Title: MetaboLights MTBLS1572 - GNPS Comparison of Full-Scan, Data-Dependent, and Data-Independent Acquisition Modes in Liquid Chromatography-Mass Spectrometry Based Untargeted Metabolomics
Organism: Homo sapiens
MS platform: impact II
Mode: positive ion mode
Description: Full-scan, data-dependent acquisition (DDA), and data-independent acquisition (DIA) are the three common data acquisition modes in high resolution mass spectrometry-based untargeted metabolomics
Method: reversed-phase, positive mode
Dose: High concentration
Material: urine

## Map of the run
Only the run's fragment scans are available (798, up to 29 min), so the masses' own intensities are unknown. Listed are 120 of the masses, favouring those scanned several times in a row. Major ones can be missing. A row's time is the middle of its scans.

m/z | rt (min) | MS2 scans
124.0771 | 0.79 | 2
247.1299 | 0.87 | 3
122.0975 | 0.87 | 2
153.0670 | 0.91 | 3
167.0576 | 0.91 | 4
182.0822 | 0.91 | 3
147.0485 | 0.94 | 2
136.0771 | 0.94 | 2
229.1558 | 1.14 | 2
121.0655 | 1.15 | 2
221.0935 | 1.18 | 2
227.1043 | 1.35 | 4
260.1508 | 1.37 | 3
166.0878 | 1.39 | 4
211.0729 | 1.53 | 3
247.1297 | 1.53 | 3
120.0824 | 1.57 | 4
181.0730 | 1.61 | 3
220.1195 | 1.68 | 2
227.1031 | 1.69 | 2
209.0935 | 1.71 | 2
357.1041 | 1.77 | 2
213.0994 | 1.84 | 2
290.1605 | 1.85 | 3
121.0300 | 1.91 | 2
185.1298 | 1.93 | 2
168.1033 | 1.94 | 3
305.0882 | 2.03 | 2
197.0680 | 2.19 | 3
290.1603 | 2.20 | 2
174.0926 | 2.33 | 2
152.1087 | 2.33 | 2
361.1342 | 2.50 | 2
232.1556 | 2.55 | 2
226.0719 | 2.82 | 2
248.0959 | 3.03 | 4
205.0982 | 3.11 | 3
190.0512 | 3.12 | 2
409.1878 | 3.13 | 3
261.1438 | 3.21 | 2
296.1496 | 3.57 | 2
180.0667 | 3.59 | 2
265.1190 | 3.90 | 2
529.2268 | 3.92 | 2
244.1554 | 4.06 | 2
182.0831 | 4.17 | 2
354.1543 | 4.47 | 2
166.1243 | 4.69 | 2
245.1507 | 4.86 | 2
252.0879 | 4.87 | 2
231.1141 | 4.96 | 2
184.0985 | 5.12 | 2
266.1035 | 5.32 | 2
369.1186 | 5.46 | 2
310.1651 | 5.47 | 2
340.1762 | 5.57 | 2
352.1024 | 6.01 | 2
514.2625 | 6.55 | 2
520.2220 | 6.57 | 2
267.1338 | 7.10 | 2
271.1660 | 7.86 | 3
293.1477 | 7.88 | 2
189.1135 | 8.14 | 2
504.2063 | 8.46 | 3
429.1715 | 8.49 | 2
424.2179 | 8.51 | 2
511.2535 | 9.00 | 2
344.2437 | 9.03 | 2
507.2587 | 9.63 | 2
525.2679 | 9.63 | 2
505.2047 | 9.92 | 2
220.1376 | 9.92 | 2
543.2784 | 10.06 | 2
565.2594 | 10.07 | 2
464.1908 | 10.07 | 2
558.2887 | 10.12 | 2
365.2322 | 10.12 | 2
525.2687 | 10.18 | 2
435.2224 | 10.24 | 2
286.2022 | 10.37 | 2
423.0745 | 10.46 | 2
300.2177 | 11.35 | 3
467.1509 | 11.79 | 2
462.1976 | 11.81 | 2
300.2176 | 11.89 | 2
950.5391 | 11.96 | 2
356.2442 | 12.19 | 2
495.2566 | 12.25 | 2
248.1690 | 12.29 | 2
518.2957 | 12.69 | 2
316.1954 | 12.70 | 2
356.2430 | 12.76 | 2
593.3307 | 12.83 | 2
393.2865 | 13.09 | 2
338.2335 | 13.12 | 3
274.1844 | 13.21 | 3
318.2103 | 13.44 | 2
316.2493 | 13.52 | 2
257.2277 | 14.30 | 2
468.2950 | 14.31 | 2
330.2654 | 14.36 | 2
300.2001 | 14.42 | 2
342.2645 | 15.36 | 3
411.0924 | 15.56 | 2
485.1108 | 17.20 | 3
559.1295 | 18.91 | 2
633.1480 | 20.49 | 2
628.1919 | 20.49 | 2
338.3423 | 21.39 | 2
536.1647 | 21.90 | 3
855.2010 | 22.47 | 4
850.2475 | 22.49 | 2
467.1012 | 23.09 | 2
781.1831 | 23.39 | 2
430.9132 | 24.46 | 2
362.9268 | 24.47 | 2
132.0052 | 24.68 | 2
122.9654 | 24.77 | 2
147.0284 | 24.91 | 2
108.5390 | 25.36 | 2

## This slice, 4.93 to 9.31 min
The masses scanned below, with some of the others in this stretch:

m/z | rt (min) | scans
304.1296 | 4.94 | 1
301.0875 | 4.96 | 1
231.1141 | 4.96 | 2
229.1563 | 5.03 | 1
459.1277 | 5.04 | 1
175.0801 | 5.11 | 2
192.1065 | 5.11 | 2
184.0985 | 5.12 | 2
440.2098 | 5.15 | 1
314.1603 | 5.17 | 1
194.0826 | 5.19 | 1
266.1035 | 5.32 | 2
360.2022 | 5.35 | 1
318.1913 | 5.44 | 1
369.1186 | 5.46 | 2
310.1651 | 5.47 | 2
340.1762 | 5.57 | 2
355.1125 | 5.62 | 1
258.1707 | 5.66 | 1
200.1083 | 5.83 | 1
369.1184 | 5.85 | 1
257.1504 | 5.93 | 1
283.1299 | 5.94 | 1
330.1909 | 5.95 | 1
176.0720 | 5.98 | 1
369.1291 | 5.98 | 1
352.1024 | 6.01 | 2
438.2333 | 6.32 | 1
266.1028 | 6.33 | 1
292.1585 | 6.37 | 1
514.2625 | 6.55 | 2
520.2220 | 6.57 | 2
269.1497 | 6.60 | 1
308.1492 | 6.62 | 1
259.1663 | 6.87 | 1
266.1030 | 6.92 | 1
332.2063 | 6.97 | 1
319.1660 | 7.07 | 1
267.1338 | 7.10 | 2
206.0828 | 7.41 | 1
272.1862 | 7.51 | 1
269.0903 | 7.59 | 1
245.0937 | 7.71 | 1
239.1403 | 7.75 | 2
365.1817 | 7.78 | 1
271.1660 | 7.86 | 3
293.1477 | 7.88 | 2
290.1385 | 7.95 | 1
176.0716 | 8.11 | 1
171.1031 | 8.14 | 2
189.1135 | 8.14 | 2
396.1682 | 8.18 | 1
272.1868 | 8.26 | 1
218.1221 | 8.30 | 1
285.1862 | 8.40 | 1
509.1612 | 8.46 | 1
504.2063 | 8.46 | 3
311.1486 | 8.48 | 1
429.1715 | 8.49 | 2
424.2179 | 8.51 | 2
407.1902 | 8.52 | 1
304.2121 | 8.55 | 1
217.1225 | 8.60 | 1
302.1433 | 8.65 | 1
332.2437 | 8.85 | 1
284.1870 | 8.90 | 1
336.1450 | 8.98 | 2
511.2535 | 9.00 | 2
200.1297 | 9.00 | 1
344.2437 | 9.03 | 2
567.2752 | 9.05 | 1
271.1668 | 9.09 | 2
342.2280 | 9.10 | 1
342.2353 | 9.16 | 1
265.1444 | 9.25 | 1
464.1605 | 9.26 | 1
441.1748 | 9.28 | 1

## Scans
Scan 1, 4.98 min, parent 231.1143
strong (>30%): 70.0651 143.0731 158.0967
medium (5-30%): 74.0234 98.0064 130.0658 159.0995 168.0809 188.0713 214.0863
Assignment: [M+H]+ of C13H14N2O2. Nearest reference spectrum Tetrahydroharman-3-carboxylic acid, CC1NC(C(=O)O)Cc2c1[nH]c1ccccc21; the fit is partial, so an isomer is as likely. Class: Alkaloids and derivatives / Harmala alkaloids.
Peak formulas, by exact mass: 168.0809 C12H10N+ (CH5NO2 lost); 158.0967 C11H12N+ (C2H3NO2 lost); 130.0658 C9H8N+; 74.0234 C2H4NO2+

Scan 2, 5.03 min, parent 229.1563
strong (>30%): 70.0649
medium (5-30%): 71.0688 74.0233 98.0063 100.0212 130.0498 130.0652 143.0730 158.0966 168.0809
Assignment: Ion C11H21N2O3+, likely [M+H]+ of C11H20N2O3; structure open. Class: Carboxylic acids and derivatives.
Peak formulas, by exact mass: 158.0966 C11H12N+; 130.0652 C9H8N+; 130.0498 C5H8NO3+ (C6H13N lost); 74.0233 C2H4NO2+; 70.0649 C4H8N+

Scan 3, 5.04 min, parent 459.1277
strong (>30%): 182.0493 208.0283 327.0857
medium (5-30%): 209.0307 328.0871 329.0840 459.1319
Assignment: Likely CSc1nc(NC(=O)NC(C(=O)O)C(C)O)c2ncn(C3OC(CO)C(O)C3O)c2n1 (C16H22N6O8S, [M+H]+).
Structure candidates for C16H22N6O8S [M+H]+, most likely first: CSc1nc(NC(=O)NC(C(=O)O)C(C)O)c2ncn(C3OC(CO)C(O)C3O)c2n1, p=74%; not listed, p=26%

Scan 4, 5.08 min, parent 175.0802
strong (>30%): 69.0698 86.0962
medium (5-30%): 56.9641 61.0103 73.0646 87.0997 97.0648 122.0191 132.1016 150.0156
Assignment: Low-mass fragments fit 69.0698 C5H9+. No formula scored well. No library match.

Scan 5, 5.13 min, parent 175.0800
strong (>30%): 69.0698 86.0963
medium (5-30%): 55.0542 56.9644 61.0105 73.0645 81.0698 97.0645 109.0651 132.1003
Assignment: Low-mass fragments fit 69.0698 C5H9+, 55.0542 C4H7+. No formula scored well. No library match.

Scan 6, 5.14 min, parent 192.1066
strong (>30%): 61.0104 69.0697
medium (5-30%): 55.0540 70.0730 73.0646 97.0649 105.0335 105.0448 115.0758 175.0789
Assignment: Best ion formula, uncertain: C8H18NO2S+. A better scan would help confirm this.
Peak formulas, by exact mass: 175.0789 C8H15O2S+ (NH3 lost); 115.0758 C6H11O2+ (C2H7NS lost); 97.0649 C6H9O+; 73.0646 C4H9O+; 69.0697 C5H9+; 61.0104 C2H5S+; 55.0540 C4H7+

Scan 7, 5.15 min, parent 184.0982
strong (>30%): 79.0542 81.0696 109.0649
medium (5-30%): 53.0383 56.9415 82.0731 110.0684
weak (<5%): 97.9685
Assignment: Composition C9H14NO3+; not identified further. Class: Carboxylic acids and derivatives.
Peak formulas, by exact mass: 109.0649 C7H9O+ (C2H5NO2 lost); 81.0696 C6H9+; 79.0542 C6H7+; 53.0383 C4H5+

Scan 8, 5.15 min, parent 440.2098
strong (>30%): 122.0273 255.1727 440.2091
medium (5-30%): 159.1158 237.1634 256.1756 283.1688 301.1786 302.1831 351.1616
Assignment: Best ion formula, uncertain: C22H34NO6S+.
Peak formulas, by exact mass: 440.2091 C22H34NO6S+ precursor; 351.1616 C19H27O4S+ (C3H7NO2 lost); 301.1786 C19H25O3+; 283.1688 C19H23O2+; 255.1727 C18H23O+; 237.1634 C18H21+; 159.1158 C12H15+; 122.0273 C3H8NO2S+

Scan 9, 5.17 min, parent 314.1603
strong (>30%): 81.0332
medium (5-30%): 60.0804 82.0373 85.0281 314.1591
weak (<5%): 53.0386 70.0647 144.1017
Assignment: Composition C15H24NO6+; not identified further.
Peak formulas, by exact mass: 314.1591 C15H24NO6+ precursor; 85.0281 C4H5O2+; 81.0332 C5H5O+; 60.0804 C3H10N+

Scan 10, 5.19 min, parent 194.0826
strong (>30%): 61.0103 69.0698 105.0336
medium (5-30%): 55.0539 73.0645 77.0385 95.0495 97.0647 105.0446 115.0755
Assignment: Composition C10H12NO3+; not identified further.
Peak formulas, by exact mass: 105.0336 C7H5O+ (C3H7NO2 lost); 97.0647 C6H9O+ (C4H3NO2 lost); 95.0495 C6H7O+ (C4H5NO2 lost); 77.0385 C6H5+; 73.0645 C4H9O+; 69.0698 C5H9+; 55.0539 C4H7+

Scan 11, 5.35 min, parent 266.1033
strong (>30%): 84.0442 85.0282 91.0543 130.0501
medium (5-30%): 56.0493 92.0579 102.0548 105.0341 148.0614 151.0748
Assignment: Tentative: N-Phenylacetylglutamic acid (C13H15NO5, [M+H]+), O=C(O)CCC(NC(=O)Cc1ccccc1)C(=O)O, or a close isomer.
Peak formulas, by exact mass: 148.0614 C5H10NO4+; 130.0501 C5H8NO3+; 102.0548 C4H8NO2+; 91.0543 C7H7+; 85.0282 C4H5O2+; 84.0442 C4H6NO+; 56.0493 C3H6N+

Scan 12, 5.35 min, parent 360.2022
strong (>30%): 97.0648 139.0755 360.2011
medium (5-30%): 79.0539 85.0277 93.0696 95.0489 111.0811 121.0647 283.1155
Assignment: Ion C17H30NO7+, likely [M+H]+ of C17H29NO7; structure open.
Structure candidates for C17H29NO7 [M+H]+, most likely first: C[N+](C)(C)CC(CC(=O)[O-])OC(=O)CC1CCC(CCCC(=O)O)O1 (in silico), p=11%; not listed, p=89%
Peak formulas, by exact mass: 360.2011 C17H30NO7+ precursor; 283.1155 C14H19O6+; 139.0755 C8H11O2+; 121.0647 C8H9O+; 111.0811 C7H11O+; 97.0648 C6H9O+; 95.0489 C6H7O+; 93.0696 C7H9+; 85.0277 C4H5O2+; 79.0539 C6H7+

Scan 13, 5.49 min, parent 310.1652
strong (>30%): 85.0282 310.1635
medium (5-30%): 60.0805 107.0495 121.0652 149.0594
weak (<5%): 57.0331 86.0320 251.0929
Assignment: Composition C16H24NO5+; not identified further. Class: Fatty Acyls.
Peak formulas, by exact mass: 310.1635 C16H24NO5+ precursor; 251.0929 C13H15O5+ (C3H9N lost); 149.0594 C9H9O2+; 121.0652 C8H9O+; 107.0495 C7H7O+; 85.0282 C4H5O2+; 60.0805 C3H10N+

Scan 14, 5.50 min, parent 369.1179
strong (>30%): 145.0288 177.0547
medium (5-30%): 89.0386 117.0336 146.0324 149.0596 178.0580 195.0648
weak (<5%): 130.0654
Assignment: [M+H]+ of C17H20O9; best candidate, uncertain: 3-O-Feruloylquinic acid, COc1cc(C=CC(=O)OC2CC(O)(C(=O)O)CC(O)C2O)ccc1O.
Structure candidates for C17H20O9 [M+H]+, most likely first: 3-O-Feruloylquinic acid, COc1cc(C=CC(=O)OC2CC(O)(C(=O)O)CC(O)C2O)ccc1O, p=67%; COc1ccc(C=CC(=O)OC2CC(O)(C(=O)O)CC(O)C2O)cc1O, p=8%; 4-Feruloylquinic acid, COc1cc(C=CC(=O)OC2C(O)CC(O)(C(=O)O)CC2O)ccc1O, p=4%; not listed, p=21%
Peak formulas, by exact mass: 195.0648 C10H11O4+; 177.0547 C10H9O3+; 149.0596 C9H9O2+; 145.0288 C9H5O2+; 117.0336 C8H5O+; 89.0386 C7H5+

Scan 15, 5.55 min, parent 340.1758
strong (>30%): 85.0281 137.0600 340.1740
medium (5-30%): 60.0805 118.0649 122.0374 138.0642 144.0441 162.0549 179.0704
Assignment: Ion C17H26NO6+, likely [M+H]+ of C17H25NO6; structure open. Class: Fatty Acyls.
Structure candidates for C17H25NO6 [M+H]+, most likely first: COc1cc(CCC(=O)OC(CC(=O)[O-])C[N+](C)(C)C)ccc1O (in silico), p=16%; not listed, p=84%
Peak formulas, by exact mass: 340.1740 C17H26NO6+ precursor; 179.0704 C10H11O3+; 162.0549 C9H8NO2+; 144.0441 C9H6NO+; 137.0600 C8H9O2+; 118.0649 C8H8N+; 85.0281 C4H5O2+; 60.0805 C3H10N+

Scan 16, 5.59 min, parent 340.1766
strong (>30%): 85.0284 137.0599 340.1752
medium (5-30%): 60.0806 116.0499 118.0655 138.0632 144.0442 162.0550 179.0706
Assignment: Ion C17H26NO6+, likely [M+H]+ of C17H25NO6; structure open.
Structure candidates for C17H25NO6 [M+H]+, most likely first: COc1cc(CCC(=O)OC(CC(=O)[O-])C[N+](C)(C)C)ccc1O (in silico), p=13%; not listed, p=87%
Peak formulas, by exact mass: 340.1752 C17H26NO6+ precursor; 179.0706 C10H11O3+; 162.0550 C9H8NO2+; 144.0442 C9H6NO+; 137.0599 C8H9O2+; 118.0655 C8H8N+; 116.0499 C8H6N+; 85.0284 C4H5O2+; 60.0806 C3H10N+

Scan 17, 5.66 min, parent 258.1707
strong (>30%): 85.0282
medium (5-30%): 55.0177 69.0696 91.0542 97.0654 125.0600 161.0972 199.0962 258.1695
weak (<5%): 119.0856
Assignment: acylcarnitine; CAR 6:1; C13H23NO4; [M+H]+.
Peak formulas, by exact mass: 258.1695 C13H24NO4+ precursor; 199.0962 C10H15O4+ (C3H9N lost); 161.0972 C11H13O+; 125.0600 C7H9O2+; 119.0856 C9H11+; 97.0654 C6H9O+; 91.0542 C7H7+; 85.0282 C4H5O2+; 69.0696 C5H9+; 55.0177 C3H3O+

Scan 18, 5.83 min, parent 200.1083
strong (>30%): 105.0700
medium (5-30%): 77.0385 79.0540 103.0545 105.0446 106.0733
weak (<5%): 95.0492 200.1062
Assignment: Composition C13H14NO+; not identified further.
Peak formulas, by exact mass: 200.1062 C13H14NO+ precursor; 105.0700 C8H9+ (C5H5NO lost); 103.0545 C8H7+ (C5H7NO lost); 79.0540 C6H7+; 77.0385 C6H5+

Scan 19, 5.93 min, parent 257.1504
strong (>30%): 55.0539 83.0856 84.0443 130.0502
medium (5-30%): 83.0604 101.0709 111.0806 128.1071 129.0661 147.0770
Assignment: Ion C12H21N2O4+, likely [M+H]+ of C12H20N2O4; structure open. Class: Carboxylic acids and derivatives.
Structure candidates for C12H20N2O4 [M+H]+, most likely first: N(2)-[(2E)-3-methylhex-2-enoyl]-glutamine, CCCC(C)=CC(=O)NC(CCC(N)=O)C(=O)O, p=17%; 5-amino-2-(hept-2-enoylamino)-5-oxopentanoic acid, CCCCC=CC(=O)NC(CCC(N)=O)C(=O)O (in silico), p=6%; not listed, p=77%
Peak formulas, by exact mass: 147.0770 C5H11N2O3+; 130.0502 C5H8NO3+; 129.0661 C5H9N2O2+; 128.1071 C7H14NO+; 111.0806 C7H11O+; 101.0709 C4H9N2O+; 84.0443 C4H6NO+; 83.0856 C6H11+; 83.0604 C4H7N2+; 55.0539 C4H7+

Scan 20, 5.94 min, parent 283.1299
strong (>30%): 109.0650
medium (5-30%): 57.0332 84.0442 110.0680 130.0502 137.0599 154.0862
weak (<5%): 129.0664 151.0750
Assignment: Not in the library, but it fragments like Phenylacetylglutamine (N=C(O)CCC(N=C(O)Cc1ccccc1)C(=O)O) offset by +18.0106 = +H2O. Ion formula C13H19N2O5+. The scaffold is a hypothesis.
Peak formulas, by exact mass: 154.0862 C8H12NO2+; 130.0502 C5H8NO3+; 109.0650 C7H9O+; 84.0442 C4H6NO+

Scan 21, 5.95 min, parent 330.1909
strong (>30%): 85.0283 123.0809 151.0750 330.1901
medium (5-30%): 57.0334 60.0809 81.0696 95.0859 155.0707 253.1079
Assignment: [M+H]+ of CAR 9:2;O2, C16H27NO6 (rule-based lipid annotation).
Peak formulas, by exact mass: 330.1901 C16H28NO6+ precursor; 253.1079 C13H17O5+; 155.0707 C8H11O3+; 151.0750 C9H11O2+; 123.0809 C8H11O+; 95.0859 C7H11+; 85.0283 C4H5O2+; 81.0696 C6H9+; 60.0809 C3H10N+; 57.0334 C3H5O+

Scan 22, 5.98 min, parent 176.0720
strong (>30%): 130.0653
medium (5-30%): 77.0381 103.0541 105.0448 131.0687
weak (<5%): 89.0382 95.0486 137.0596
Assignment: Composition C10H10NO2+; not identified further. Class: Indoles and derivatives.
Peak formulas, by exact mass: 130.0653 C9H8N+ (CH2O2 lost); 103.0541 C8H7+ (C2H3NO2 lost); 95.0486 C6H7O+ (C4H3NO lost); 89.0382 C7H5+ (C3H5NO2 lost); 77.0381 C6H5+ (C4H5NO2 lost)

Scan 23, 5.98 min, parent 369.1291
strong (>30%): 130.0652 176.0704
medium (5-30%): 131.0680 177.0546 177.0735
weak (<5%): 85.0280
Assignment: Ion C16H21N2O8+, likely [M+NH4]+ of C16H17NO8; structure open.
Structure candidates for C16H17NO8 [M+NH4]+, most likely first: Indolylacetylglucuronide, O=C(Cc1c[nH]c2ccccc12)OC1OC(C(=O)O)C(O)C(O)C1O, p=13%; O=C(O)Cc1cn(C2OC(C(=O)O)C(O)C(O)C2O)c2ccccc12 (in silico), p=4%; not listed, p=83%
Peak formulas, by exact mass: 177.0546 C10H9O3+; 176.0704 C10H10NO2+; 130.0652 C9H8N+

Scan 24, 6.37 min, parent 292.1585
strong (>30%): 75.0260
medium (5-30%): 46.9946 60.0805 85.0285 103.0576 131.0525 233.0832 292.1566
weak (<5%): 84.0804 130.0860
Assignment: Best ion formula, uncertain: C13H26NO4S+.
Peak formulas, by exact mass: 292.1566 C13H26NO4S+ precursor; 233.0832 C10H17O4S+ (C3H9N lost); 131.0525 C6H11OS+; 130.0860 C6H12NO2+; 103.0576 C5H11S+; 85.0285 C4H5O2+; 84.0804 C5H10N+; 75.0260 C3H7S+; 60.0805 C3H10N+; 46.9946 CH3S+

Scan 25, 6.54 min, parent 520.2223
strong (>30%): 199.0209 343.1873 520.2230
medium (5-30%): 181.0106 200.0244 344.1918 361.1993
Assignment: Tentative formulas, best first: C23H38NO10S+, score 0.13. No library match.

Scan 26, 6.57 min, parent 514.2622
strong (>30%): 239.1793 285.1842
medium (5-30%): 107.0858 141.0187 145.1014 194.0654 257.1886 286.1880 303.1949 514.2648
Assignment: Ion C25H40NO10+, likely [M+NH4]+ of C25H36O10; structure open.
Peak formulas, by exact mass: 514.2648 C25H40NO10+ precursor; 303.1949 C19H27O3+; 285.1842 C19H25O2+; 257.1886 C18H25O+; 239.1793 C18H23+; 194.0654 C6H12NO6+; 145.1014 C11H13+; 141.0187 C6H5O4+; 107.0858 C8H11+

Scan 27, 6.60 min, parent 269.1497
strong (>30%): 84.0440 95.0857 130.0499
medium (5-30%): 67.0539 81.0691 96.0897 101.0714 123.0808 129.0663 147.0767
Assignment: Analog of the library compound (CCCCC=CC(=O)NC(CCC(N)=O)C(=O)O); mass difference +12.0000, +C. Ion C13H21N2O4+, neutral C13H20N2O4. The scaffold is a hypothesis.
Peak formulas, by exact mass: 147.0767 C5H11N2O3+; 130.0499 C5H8NO3+; 129.0663 C5H9N2O2+; 123.0808 C8H11O+; 101.0714 C4H9N2O+; 95.0857 C7H11+; 84.0440 C4H6NO+; 81.0691 C6H9+; 67.0539 C5H7+

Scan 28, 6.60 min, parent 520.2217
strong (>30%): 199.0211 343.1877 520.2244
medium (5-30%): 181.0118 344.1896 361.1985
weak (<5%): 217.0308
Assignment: Tentative formulas, best first: C23H38NO10S+, score 0.09. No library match.

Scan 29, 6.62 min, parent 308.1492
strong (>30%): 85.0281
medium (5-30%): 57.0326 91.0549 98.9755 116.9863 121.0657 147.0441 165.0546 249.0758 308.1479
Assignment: Composition C16H22NO5+; not identified further.
Peak formulas, by exact mass: 308.1479 C16H22NO5+ precursor; 249.0758 C13H13O5+ (C3H9N lost); 165.0546 C9H9O3+; 147.0441 C9H7O2+; 121.0657 C8H9O+; 91.0549 C7H7+; 85.0281 C4H5O2+; 57.0326 C3H5O+

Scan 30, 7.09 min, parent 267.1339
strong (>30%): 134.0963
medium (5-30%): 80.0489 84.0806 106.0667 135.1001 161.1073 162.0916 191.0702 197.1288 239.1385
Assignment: Ion C13H19N2O4+, likely [M+H]+ of C13H18N2O4; structure open. Class: Carboxylic acids and derivatives.
Structure candidates for C13H18N2O4 [M+H]+, most likely first: CC(=O)NC(CCCCn1cccc1C=O)C(=O)O (in silico), p=19%; not listed, p=81%
Peak formulas, by exact mass: 239.1385 C12H19N2O3+ (CO lost); 197.1288 C10H17N2O2+ (C3H2O2 lost); 191.0702 C11H11O3+ (C2H8N2O lost); 162.0916 C10H12NO+; 161.1073 C10H13N2+; 134.0963 C9H12N+; 106.0667 C7H8N+; 84.0806 C5H10N+; 80.0489 C5H6N+

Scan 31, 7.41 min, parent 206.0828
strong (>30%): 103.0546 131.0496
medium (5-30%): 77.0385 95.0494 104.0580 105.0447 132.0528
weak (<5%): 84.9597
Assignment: Composition C11H12NO3+; not identified further. Class: Cinnamic acids and derivatives.
Peak formulas, by exact mass: 131.0496 C9H7O+ (C2H5NO2 lost); 103.0546 C8H7+; 95.0494 C6H7O+; 77.0385 C6H5+

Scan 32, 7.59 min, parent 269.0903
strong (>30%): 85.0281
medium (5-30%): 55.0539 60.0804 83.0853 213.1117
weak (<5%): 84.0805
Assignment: Low-mass fragments fit 83.0853 C6H11+, 60.0804 C3H10N+, 55.0539 C4H7+. Tentative formulas, best first: C10H13N4O5+, score 0.40. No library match.

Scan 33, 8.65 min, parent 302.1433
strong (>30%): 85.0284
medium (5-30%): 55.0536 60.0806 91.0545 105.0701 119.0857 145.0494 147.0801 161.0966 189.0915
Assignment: Tentative formulas, best first: C14H24NO4S+, score 0.56. If right, neutral C14H23NO4S, [M+H]+. Assuming C14H24NO4S+: fragment formulas: 189.0915 C12H13O2+, 161.0966 C11H13O+, 147.0801 C10H11O+, 145.0494 C6H9O4+, 119.0857 C9H11+, 105.0701 C8H9+, 91.0545 C7H7+, 85.0284 C4H5O2+, 60.0806 C3H10N+, 55.0536 C4H7+. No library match.

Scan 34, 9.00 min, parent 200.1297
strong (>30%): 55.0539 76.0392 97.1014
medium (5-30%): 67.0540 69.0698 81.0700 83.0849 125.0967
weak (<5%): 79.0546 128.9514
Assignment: Tentative formulas, best first: C10H18NO3+, score 0.59. Assuming C10H18NO3+: fragments: 125.0967 C8H13O+, 97.1014 C7H13+, 83.0849 C6H11+, 81.0700 C6H9+, 79.0546 C6H7+, 76.0392 C2H6NO2+, 69.0698 C5H9+, 67.0540 C5H7+, 55.0539 C4H7+. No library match.

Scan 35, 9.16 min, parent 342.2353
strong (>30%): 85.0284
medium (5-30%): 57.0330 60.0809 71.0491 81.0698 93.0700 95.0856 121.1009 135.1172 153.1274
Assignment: Low-mass fragments fit 135.1172 C10H15+, 95.0856 C7H11+, 93.0700 C7H9+, 60.0809 C3H10N+, 57.0330 C3H5O+. No formula scored well. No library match.

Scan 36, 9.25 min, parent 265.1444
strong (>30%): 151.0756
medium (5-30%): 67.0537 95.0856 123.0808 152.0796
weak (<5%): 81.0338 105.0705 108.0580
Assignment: [M+H]+ of C15H20O4; best candidate, uncertain: Gamma-CEHC, Cc1c(O)cc2c(c1C)OC(C)(CCC(=O)O)CC2.
Structure candidates for C15H20O4 [M+H]+, most likely first: Gamma-CEHC, Cc1c(O)cc2c(c1C)OC(C)(CCC(=O)O)CC2, p=57%; Cc1cc2c(c(C)c1O)CC(CC(=O)O)C(C)(C)O2, p=5%; Cc1cc2c(c(C)c1O)CCC(C)(CCC(=O)O)O2, p=4%; Cc1cc(O)c(C)c2c1OC(C)(CCC(=O)O)CC2, p=3%; not listed, p=31%
Peak formulas, by exact mass: 151.0756 C9H11O2+; 123.0808 C8H11O+; 105.0705 C8H9+; 95.0856 C7H11+; 67.0537 C5H7+

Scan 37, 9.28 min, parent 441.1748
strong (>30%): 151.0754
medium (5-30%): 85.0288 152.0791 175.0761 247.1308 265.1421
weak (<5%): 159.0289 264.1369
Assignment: Mass differences fit C6H8O6 to 265.1421. Low-mass fragments fit 85.0288 C4H5O2+. No formula scored well. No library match.

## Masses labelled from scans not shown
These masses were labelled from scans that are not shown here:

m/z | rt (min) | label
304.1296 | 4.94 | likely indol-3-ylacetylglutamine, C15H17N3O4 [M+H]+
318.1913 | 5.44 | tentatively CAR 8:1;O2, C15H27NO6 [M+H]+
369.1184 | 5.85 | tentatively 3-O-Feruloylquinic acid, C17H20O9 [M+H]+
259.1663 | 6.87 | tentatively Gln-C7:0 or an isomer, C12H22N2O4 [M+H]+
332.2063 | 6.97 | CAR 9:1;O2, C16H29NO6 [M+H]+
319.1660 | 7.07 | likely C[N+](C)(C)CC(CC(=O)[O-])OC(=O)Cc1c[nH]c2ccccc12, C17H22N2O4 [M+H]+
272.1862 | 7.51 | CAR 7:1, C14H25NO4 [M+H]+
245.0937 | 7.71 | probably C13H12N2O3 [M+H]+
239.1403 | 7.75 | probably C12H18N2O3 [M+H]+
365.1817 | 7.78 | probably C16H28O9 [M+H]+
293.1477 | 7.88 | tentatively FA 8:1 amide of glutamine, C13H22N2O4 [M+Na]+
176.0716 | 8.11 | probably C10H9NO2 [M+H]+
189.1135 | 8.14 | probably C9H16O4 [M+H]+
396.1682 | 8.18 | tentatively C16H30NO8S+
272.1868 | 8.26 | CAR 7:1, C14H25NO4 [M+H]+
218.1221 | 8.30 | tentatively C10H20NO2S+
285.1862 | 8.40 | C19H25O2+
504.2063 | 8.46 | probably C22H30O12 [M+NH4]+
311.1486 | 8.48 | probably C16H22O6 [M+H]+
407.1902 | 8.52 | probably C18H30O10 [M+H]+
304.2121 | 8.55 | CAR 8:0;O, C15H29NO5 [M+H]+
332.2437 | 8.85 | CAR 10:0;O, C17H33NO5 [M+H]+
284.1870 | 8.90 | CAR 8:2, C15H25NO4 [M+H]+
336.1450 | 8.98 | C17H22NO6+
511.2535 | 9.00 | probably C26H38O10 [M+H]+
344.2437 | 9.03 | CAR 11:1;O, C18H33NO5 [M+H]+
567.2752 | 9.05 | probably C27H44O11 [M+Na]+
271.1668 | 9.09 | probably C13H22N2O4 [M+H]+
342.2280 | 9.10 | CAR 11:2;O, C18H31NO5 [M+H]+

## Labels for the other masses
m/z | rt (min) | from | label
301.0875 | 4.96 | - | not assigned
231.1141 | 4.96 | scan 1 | tentatively Tetrahydroharman-3-carboxylic acid or an isomer, C13H14N2O2 [M+H]+
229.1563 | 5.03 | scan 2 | probably C11H20N2O3 [M+H]+
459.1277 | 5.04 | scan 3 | likely CSc1nc(NC(=O)NC(C(=O)O)C(C)O)c2ncn(C3OC(CO)C(O)C3O)c2n1, C16H22N6O8S [M+H]+
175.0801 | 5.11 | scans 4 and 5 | not assigned
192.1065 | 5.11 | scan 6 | tentatively C8H18NO2S+
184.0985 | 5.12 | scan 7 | C9H14NO3+
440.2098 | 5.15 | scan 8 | tentatively C22H34NO6S+
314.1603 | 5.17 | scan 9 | C15H24NO6+
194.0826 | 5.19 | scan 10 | C10H12NO3+
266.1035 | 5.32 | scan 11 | tentatively N-Phenylacetylglutamic acid or an isomer, C13H15NO5 [M+H]+
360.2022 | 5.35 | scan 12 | probably C17H29NO7 [M+H]+
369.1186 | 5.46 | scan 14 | tentatively 3-O-Feruloylquinic acid, C17H20O9 [M+H]+
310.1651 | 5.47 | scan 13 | C16H24NO5+
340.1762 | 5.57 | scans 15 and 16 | probably C17H25NO6 [M+H]+
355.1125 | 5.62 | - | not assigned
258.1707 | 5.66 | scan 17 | CAR 6:1, C13H23NO4 [M+H]+
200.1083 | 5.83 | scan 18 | C13H14NO+
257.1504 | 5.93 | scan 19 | probably C12H20N2O4 [M+H]+
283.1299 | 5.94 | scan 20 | C13H19N2O5+
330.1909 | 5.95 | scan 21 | CAR 9:2;O2, C16H27NO6 [M+H]+
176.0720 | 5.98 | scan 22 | C10H10NO2+
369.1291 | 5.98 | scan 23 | probably C16H17NO8 [M+NH4]+
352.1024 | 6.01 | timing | probably [M+H]+ of the molecule that gives 369.1291 (C16H17NO8)
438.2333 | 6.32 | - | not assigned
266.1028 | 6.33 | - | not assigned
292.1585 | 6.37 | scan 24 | tentatively C13H26NO4S+
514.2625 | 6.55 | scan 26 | probably C25H36O10 [M+NH4]+
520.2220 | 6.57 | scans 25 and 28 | not assigned
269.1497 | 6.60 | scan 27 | C13H21N2O4+
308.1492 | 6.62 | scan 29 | C16H22NO5+
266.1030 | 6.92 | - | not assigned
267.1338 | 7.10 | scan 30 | probably C13H18N2O4 [M+H]+
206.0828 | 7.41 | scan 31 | C11H12NO3+
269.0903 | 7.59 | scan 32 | not assigned
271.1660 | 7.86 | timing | probably [M+H]+ of the molecule that gives 293.1477 (tentatively FA 8:1 amide of glutamine)
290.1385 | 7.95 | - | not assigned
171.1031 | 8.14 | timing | probably [M+H-H2O]+ of the molecule that gives 189.1135 (C9H16O4)
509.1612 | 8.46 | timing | probably [M+Na]+ of the molecule that gives 504.2063 (C22H30O12)
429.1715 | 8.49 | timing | probably [M+Na]+ of the molecule that gives 407.1902 (C18H30O10)
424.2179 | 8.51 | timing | probably [M+NH4]+ of the molecule that gives 407.1902 (C18H30O10)
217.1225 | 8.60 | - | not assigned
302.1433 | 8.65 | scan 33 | not assigned
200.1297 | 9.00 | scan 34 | not assigned
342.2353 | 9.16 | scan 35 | not assigned
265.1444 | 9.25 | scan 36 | tentatively Gamma-CEHC, C15H20O4 [M+H]+
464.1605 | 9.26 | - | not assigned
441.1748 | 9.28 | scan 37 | not assigned

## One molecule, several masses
- At 5.98 min, 2 masses probably come from one molecule, C16H17NO8: 369.1291 [M+NH4]+ and 352.1024 [M+H]+.
- At 7.88 min, 2 masses probably come from one molecule, tentatively FA 8:1 amide of glutamine (C13H22N2O4): 293.1477 [M+Na]+ and 271.1660 [M+H]+.
- At 8.14 min, 2 masses probably come from one molecule, C9H16O4: 189.1135 [M+H]+ and 171.1031 [M+H-H2O]+.
- At 8.46 min, 2 masses probably come from one molecule, C22H30O12: 504.2063 [M+NH4]+ and 509.1612 [M+Na]+.
- At 8.52 min, 3 masses probably come from one molecule, C18H30O10: 407.1902 [M+H]+, 429.1715 [M+Na]+ and 424.2179 [M+NH4]+.